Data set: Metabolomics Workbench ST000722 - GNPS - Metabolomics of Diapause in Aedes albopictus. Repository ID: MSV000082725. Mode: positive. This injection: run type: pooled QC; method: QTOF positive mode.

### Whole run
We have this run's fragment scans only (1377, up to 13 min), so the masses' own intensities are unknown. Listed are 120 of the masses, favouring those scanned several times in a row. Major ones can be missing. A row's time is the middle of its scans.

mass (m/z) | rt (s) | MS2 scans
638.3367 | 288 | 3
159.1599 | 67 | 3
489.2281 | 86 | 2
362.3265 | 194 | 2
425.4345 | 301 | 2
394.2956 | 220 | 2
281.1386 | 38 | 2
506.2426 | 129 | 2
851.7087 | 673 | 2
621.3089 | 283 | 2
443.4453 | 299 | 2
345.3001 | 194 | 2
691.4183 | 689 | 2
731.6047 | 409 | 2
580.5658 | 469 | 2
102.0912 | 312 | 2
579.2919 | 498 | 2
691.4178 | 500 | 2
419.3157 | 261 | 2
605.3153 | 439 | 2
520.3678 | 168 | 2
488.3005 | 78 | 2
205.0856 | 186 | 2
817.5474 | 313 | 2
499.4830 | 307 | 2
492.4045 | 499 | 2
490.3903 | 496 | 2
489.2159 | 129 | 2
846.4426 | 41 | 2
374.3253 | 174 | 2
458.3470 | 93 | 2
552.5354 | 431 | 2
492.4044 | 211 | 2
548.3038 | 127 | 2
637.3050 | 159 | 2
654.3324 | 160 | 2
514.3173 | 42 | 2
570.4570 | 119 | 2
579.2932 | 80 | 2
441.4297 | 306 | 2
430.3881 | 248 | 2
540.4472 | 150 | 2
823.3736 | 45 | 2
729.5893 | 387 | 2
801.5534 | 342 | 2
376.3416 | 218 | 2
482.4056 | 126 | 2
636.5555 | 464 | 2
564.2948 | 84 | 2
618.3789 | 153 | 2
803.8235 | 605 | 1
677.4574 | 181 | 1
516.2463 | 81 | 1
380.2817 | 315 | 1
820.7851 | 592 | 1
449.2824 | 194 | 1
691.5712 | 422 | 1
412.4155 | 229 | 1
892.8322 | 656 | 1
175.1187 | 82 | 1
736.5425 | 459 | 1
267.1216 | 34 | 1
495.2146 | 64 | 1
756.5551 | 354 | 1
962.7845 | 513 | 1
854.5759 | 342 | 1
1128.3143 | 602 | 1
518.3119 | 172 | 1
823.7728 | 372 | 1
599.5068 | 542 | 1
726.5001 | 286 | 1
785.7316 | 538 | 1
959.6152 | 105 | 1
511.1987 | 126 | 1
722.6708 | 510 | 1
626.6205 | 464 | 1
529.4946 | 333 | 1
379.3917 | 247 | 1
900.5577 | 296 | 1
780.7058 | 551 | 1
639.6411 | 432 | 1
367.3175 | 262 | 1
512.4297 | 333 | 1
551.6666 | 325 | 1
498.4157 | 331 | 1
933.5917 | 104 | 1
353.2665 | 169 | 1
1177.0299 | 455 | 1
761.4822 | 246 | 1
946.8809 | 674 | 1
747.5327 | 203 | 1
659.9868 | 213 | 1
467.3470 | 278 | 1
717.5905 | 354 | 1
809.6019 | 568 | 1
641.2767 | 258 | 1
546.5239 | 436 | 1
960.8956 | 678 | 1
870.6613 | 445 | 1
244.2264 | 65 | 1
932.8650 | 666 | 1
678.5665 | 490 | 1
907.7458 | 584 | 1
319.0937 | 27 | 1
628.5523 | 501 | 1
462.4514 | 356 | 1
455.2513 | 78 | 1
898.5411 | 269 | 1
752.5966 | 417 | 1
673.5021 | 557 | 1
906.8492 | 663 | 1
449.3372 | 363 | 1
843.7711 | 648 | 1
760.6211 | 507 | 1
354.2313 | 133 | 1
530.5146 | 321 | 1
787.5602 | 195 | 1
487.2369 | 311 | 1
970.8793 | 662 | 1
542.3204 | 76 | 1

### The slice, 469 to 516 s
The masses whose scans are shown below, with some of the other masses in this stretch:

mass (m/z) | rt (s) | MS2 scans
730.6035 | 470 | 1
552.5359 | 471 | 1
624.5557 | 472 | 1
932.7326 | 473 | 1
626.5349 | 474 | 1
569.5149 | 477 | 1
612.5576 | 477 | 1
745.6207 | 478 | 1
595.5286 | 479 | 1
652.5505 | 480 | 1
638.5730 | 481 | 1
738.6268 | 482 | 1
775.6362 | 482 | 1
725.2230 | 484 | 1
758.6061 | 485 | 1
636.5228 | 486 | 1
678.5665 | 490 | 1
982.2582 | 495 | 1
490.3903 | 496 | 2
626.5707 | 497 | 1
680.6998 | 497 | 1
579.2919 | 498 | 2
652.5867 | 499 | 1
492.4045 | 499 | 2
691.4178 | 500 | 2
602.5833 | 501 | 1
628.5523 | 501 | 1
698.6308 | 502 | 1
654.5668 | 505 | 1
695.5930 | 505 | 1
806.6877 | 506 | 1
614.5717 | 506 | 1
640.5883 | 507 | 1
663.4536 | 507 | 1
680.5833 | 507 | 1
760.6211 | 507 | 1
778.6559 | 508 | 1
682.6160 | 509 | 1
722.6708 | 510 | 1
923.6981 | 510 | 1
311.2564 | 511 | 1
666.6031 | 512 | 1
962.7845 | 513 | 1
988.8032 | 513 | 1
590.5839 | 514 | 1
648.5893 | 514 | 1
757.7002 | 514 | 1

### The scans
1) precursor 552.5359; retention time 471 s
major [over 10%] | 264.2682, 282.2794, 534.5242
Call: The fragments point to ceramide: Cer 18:1;O2/17:0, C35H69NO3, [M+H]+. Double-bond positions are not determined.
Peak assignments:
  264.2682 C18H34N+
  282.2794 C18H36NO+
  534.5242 C35H68NO2+ loss of H2O

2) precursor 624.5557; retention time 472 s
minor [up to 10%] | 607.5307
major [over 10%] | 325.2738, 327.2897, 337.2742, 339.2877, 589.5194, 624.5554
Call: DG 35:2, C38H70O5, [M+NH4]+; diacylglycerol by its class-specific fragments.
Peak assignments:
  325.2738 C20H37O3+
  327.2897 C20H39O3+
  337.2742 C21H37O3+
  339.2877 C21H39O3+
  589.5194 C38H69O4+ loss of H2O + NH3
  607.5307 C38H71O5+ loss of NH3
  624.5554 C38H74NO5+ (precursor)

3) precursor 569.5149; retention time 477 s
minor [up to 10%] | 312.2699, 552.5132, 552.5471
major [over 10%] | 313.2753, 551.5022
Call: Best ion formula, uncertain: C35H69O5+.
Peak assignments:
  313.2753 C19H37O3+
  551.5022 C35H67O4+ loss of H2O

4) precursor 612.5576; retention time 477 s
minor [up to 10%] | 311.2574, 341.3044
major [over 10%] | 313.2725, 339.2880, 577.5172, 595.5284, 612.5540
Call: Lipid: DG 16:0_18:1 (C37H70O5, [M+NH4]+). Double-bond positions are not determined.
Peak assignments:
  311.2574 C19H35O3+
  313.2725 C19H37O3+
  339.2880 C21H39O3+
  341.3044 C21H41O3+
  577.5172 C37H69O4+ loss of H2O + NH3
  595.5284 C37H71O5+ loss of NH3
  612.5540 C37H74NO5+ (precursor)

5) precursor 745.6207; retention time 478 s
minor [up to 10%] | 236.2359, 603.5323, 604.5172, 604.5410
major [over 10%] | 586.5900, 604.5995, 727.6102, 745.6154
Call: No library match. Formula: undetermined. Neutral losses: H2O to 727.6102, C2H8NO4P to 604.5995.

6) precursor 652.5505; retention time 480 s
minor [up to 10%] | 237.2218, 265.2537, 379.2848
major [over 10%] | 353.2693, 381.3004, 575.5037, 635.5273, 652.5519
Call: Ion C39H74NO6+, likely [M+NH4]+ of C39H70O6; structure open. Class: Glycerolipids.
Peak assignments:
  237.2218 C16H29O+
  265.2537 C18H33O+
  353.2693 C21H37O4+
  379.2848 C23H39O4+
  381.3004 C23H41O4+
  575.5037 C37H67O4+ loss of C2H7NO2
  635.5273 C39H71O6+ loss of NH3
  652.5519 C39H74NO6+ (precursor)

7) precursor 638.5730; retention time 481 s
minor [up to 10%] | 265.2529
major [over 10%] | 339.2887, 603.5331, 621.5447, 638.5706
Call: Fragments are those of a diacylglycerol. Mass fits DG 18:1_18:1, C39H72O5, as [M+NH4]+. Double-bond positions are not determined.
Peak assignments:
  265.2529 C18H33O+
  339.2887 C21H39O3+
  603.5331 C39H71O4+ loss of H2O + NH3
  621.5447 C39H73O5+ loss of NH3
  638.5706 C39H76NO5+ (precursor)

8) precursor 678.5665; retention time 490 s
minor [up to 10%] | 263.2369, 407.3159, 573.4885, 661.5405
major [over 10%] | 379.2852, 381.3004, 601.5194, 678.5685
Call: Best ion formula, uncertain: C41H76NO6+.
Peak assignments:
  263.2369 C18H31O+
  379.2852 C23H39O4+
  381.3004 C23H41O4+
  407.3159 C25H43O4+
  573.4885 C37H65O4+ loss of C4H11NO2
  601.5194 C39H69O4+ loss of C2H7NO2
  661.5405 C41H73O6+ loss of NH3
  678.5685 C41H76NO6+ (precursor)

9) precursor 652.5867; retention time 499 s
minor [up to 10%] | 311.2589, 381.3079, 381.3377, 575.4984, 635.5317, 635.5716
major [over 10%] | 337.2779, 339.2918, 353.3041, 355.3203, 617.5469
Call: Composition C40H78NO5+; not identified further. Class: Glycerolipids.
Peak assignments:
  311.2589 C19H35O3+
  337.2779 C24H35N+•
  339.2918 C24H37N+•
  353.3041 C22H41O3+
  355.3203 C22H43O3+
  381.3377 C24H45O3+
  617.5469 C40H73O4+ loss of H2O + NH3

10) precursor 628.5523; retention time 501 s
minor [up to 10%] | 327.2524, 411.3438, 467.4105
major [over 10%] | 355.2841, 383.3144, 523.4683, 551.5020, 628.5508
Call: [M+NH4]+ of TG 34:0, C37H70O6 (rule-based lipid annotation).
Peak assignments:
  327.2524 C19H35O4+
  355.2841 C21H39O4+
  383.3144 C23H43O4+
  467.4105 C29H55O4+ loss of C8H19NO2
  551.5020 C35H67O4+ loss of C2H7NO2
  628.5508 C37H74NO6+ (precursor)

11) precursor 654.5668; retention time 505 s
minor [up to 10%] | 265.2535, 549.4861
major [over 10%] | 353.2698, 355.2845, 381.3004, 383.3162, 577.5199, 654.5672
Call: Ion C39H76NO6+, likely [M+NH4]+ of C39H72O6; structure open. Class: Glycerolipids.
Peak assignments:
  265.2535 C18H33O+
  353.2698 C21H37O4+
  355.2845 C21H39O4+
  381.3004 C23H41O4+
  383.3162 C23H43O4+
  549.4861 C35H65O4+ loss of C4H11NO2
  577.5199 C37H69O4+ loss of C2H7NO2
  654.5672 C39H76NO6+ (precursor)

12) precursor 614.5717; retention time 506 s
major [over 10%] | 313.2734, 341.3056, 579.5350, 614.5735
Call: Best ion formula, uncertain: C37H76NO5+.
Peak assignments:
  313.2734 C19H37O3+
  341.3056 C21H41O3+
  579.5350 C37H71O4+ loss of H2O + NH3
  614.5735 C37H76NO5+ (precursor)

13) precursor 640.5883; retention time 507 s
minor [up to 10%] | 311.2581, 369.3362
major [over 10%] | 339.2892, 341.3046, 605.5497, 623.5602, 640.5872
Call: Lipid: DG 18:0_18:1 (C39H74O5, [M+NH4]+). Chain lengths come from the fragments; sn-positions and double-bond positions are open.
Peak assignments:
  311.2581 C19H35O3+
  339.2892 C21H39O3+
  341.3046 C21H41O3+
  369.3362 C23H45O3+
  605.5497 C39H73O4+ loss of H2O + NH3
  623.5602 C39H75O5+ loss of NH3
  640.5872 C39H78NO5+ (precursor)

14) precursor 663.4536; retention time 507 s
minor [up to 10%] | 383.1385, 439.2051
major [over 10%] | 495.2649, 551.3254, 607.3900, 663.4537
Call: Tris(2,4-di-tert-butylphenyl)phosphate, C42H63O4P, [M+H]+, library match (level 2). SMILES CC(C)(C)c1ccc(OP(=O)(Oc2ccc(C(C)(C)C)cc2C(C)(C)C)Oc2ccc(C(C)(C)C)cc2C(C)(C)C)c(C(C)(C)C)c1 No standard was run, so an isomer is possible. Compound class: Organic acids and derivatives / Organic phosphoric acids and derivatives.
Peak assignments:
  383.1385 C22H24O4P+
  439.2051 C26H32O4P+
  495.2649 C30H40O4P+ loss of C12H24
  551.3254 C34H48O4P+ loss of C8H16
  607.3900 C38H56O4P+ loss of C4H8
  663.4537 C42H64O4P+ (precursor)

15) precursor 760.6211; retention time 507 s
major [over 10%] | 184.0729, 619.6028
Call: Composition C43H87NO7P+; not identified further.
Peak assignments:
  184.0729 C5H15NO4P+
  619.6028 C41H79O3+ loss of C2H8NO4P

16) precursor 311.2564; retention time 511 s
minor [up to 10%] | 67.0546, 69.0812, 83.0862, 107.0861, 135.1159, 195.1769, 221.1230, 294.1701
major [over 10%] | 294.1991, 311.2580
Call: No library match. Formula: undetermined. Fragments with one fitting formula: 135.1159 C10H15+, 107.0861 C8H11+, 83.0862 C6H11+, 67.0546 C5H7+.

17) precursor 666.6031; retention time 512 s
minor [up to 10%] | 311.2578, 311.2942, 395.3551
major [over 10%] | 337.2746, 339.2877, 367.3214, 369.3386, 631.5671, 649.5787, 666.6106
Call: Fragments are those of a diacylglycerol. Mass fits DG 38:2, C41H76O5, as [M+NH4]+. Only the total of carbons and double bonds is known.
Peak assignments:
  311.2578 C19H35O3+
  311.2942 C20H39O2+
  337.2746 C21H37O3+
  339.2877 C21H39O3+
  367.3214 C23H43O3+
  631.5671 C41H75O4+ loss of H2O + NH3
  649.5787 C41H77O5+ loss of NH3
  666.6106 C41H80NO5+ (precursor)

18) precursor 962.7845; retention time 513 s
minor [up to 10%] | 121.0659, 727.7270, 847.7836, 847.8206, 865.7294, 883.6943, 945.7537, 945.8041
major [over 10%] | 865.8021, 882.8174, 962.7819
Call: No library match. Formula: undetermined. Neutral losses: NH3 to 945.7537, HPO3 to 882.8174.

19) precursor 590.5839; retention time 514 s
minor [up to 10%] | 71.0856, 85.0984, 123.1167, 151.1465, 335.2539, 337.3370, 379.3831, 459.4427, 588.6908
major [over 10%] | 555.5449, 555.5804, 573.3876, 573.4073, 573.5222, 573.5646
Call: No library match. Formula: undetermined. Neutral losses: H2O + NH3 to 555.5449. Fragments with one fitting formula: 71.0856 C5H11+.

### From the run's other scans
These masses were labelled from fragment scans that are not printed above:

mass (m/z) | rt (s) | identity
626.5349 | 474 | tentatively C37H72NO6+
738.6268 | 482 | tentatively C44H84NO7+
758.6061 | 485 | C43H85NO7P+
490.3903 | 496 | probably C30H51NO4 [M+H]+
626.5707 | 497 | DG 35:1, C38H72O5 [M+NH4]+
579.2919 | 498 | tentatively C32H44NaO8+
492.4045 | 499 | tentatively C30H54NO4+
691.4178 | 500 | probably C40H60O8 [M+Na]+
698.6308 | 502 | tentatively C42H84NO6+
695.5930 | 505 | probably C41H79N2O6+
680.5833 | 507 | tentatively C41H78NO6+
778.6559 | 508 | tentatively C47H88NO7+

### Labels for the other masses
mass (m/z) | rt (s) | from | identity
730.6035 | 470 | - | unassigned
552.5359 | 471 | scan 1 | Cer 18:1;O2/17:0, C35H69NO3 [M+H]+
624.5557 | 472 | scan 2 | DG 35:2, C38H70O5 [M+NH4]+
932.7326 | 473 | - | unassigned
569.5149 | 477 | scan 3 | tentatively C35H69O5+
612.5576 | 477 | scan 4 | DG 16:0_18:1, C37H70O5 [M+NH4]+
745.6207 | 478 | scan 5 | unassigned
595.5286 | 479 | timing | probably [M+H]+ of the molecule that gives 612.5576 (DG 16:0_18:1)
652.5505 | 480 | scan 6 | probably C39H70O6 [M+NH4]+
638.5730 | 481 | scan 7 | DG 18:1_18:1, C39H72O5 [M+NH4]+
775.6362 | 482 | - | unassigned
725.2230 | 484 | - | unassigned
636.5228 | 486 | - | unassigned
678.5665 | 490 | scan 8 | tentatively C41H76NO6+
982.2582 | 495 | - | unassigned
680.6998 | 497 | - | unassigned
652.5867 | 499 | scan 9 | C40H78NO5+
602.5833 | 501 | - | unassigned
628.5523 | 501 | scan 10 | TG 34:0, C37H70O6 [M+NH4]+
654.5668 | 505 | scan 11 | probably C39H72O6 [M+NH4]+
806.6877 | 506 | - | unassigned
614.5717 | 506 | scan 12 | tentatively C37H76NO5+
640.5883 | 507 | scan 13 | DG 18:0_18:1, C39H74O5 [M+NH4]+
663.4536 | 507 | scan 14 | putatively Tris(2,4-di-tert-butylphenyl)phosphate, C42H63O4P [M+H]+, usually a lab contaminant
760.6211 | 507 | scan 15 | C43H87NO7P+
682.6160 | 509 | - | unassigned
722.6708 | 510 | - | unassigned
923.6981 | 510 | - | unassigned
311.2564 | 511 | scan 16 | unassigned
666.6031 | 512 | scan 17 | DG 38:2, C41H76O5 [M+NH4]+
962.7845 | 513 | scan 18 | unassigned
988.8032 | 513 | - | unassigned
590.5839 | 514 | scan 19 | unassigned
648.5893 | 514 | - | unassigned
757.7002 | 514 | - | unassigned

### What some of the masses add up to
- At 477 s, 2 masses probably come from one molecule, DG 16:0_18:1 (C37H70O5): 612.5576 [M+NH4]+ and 595.5286 [M+H]+.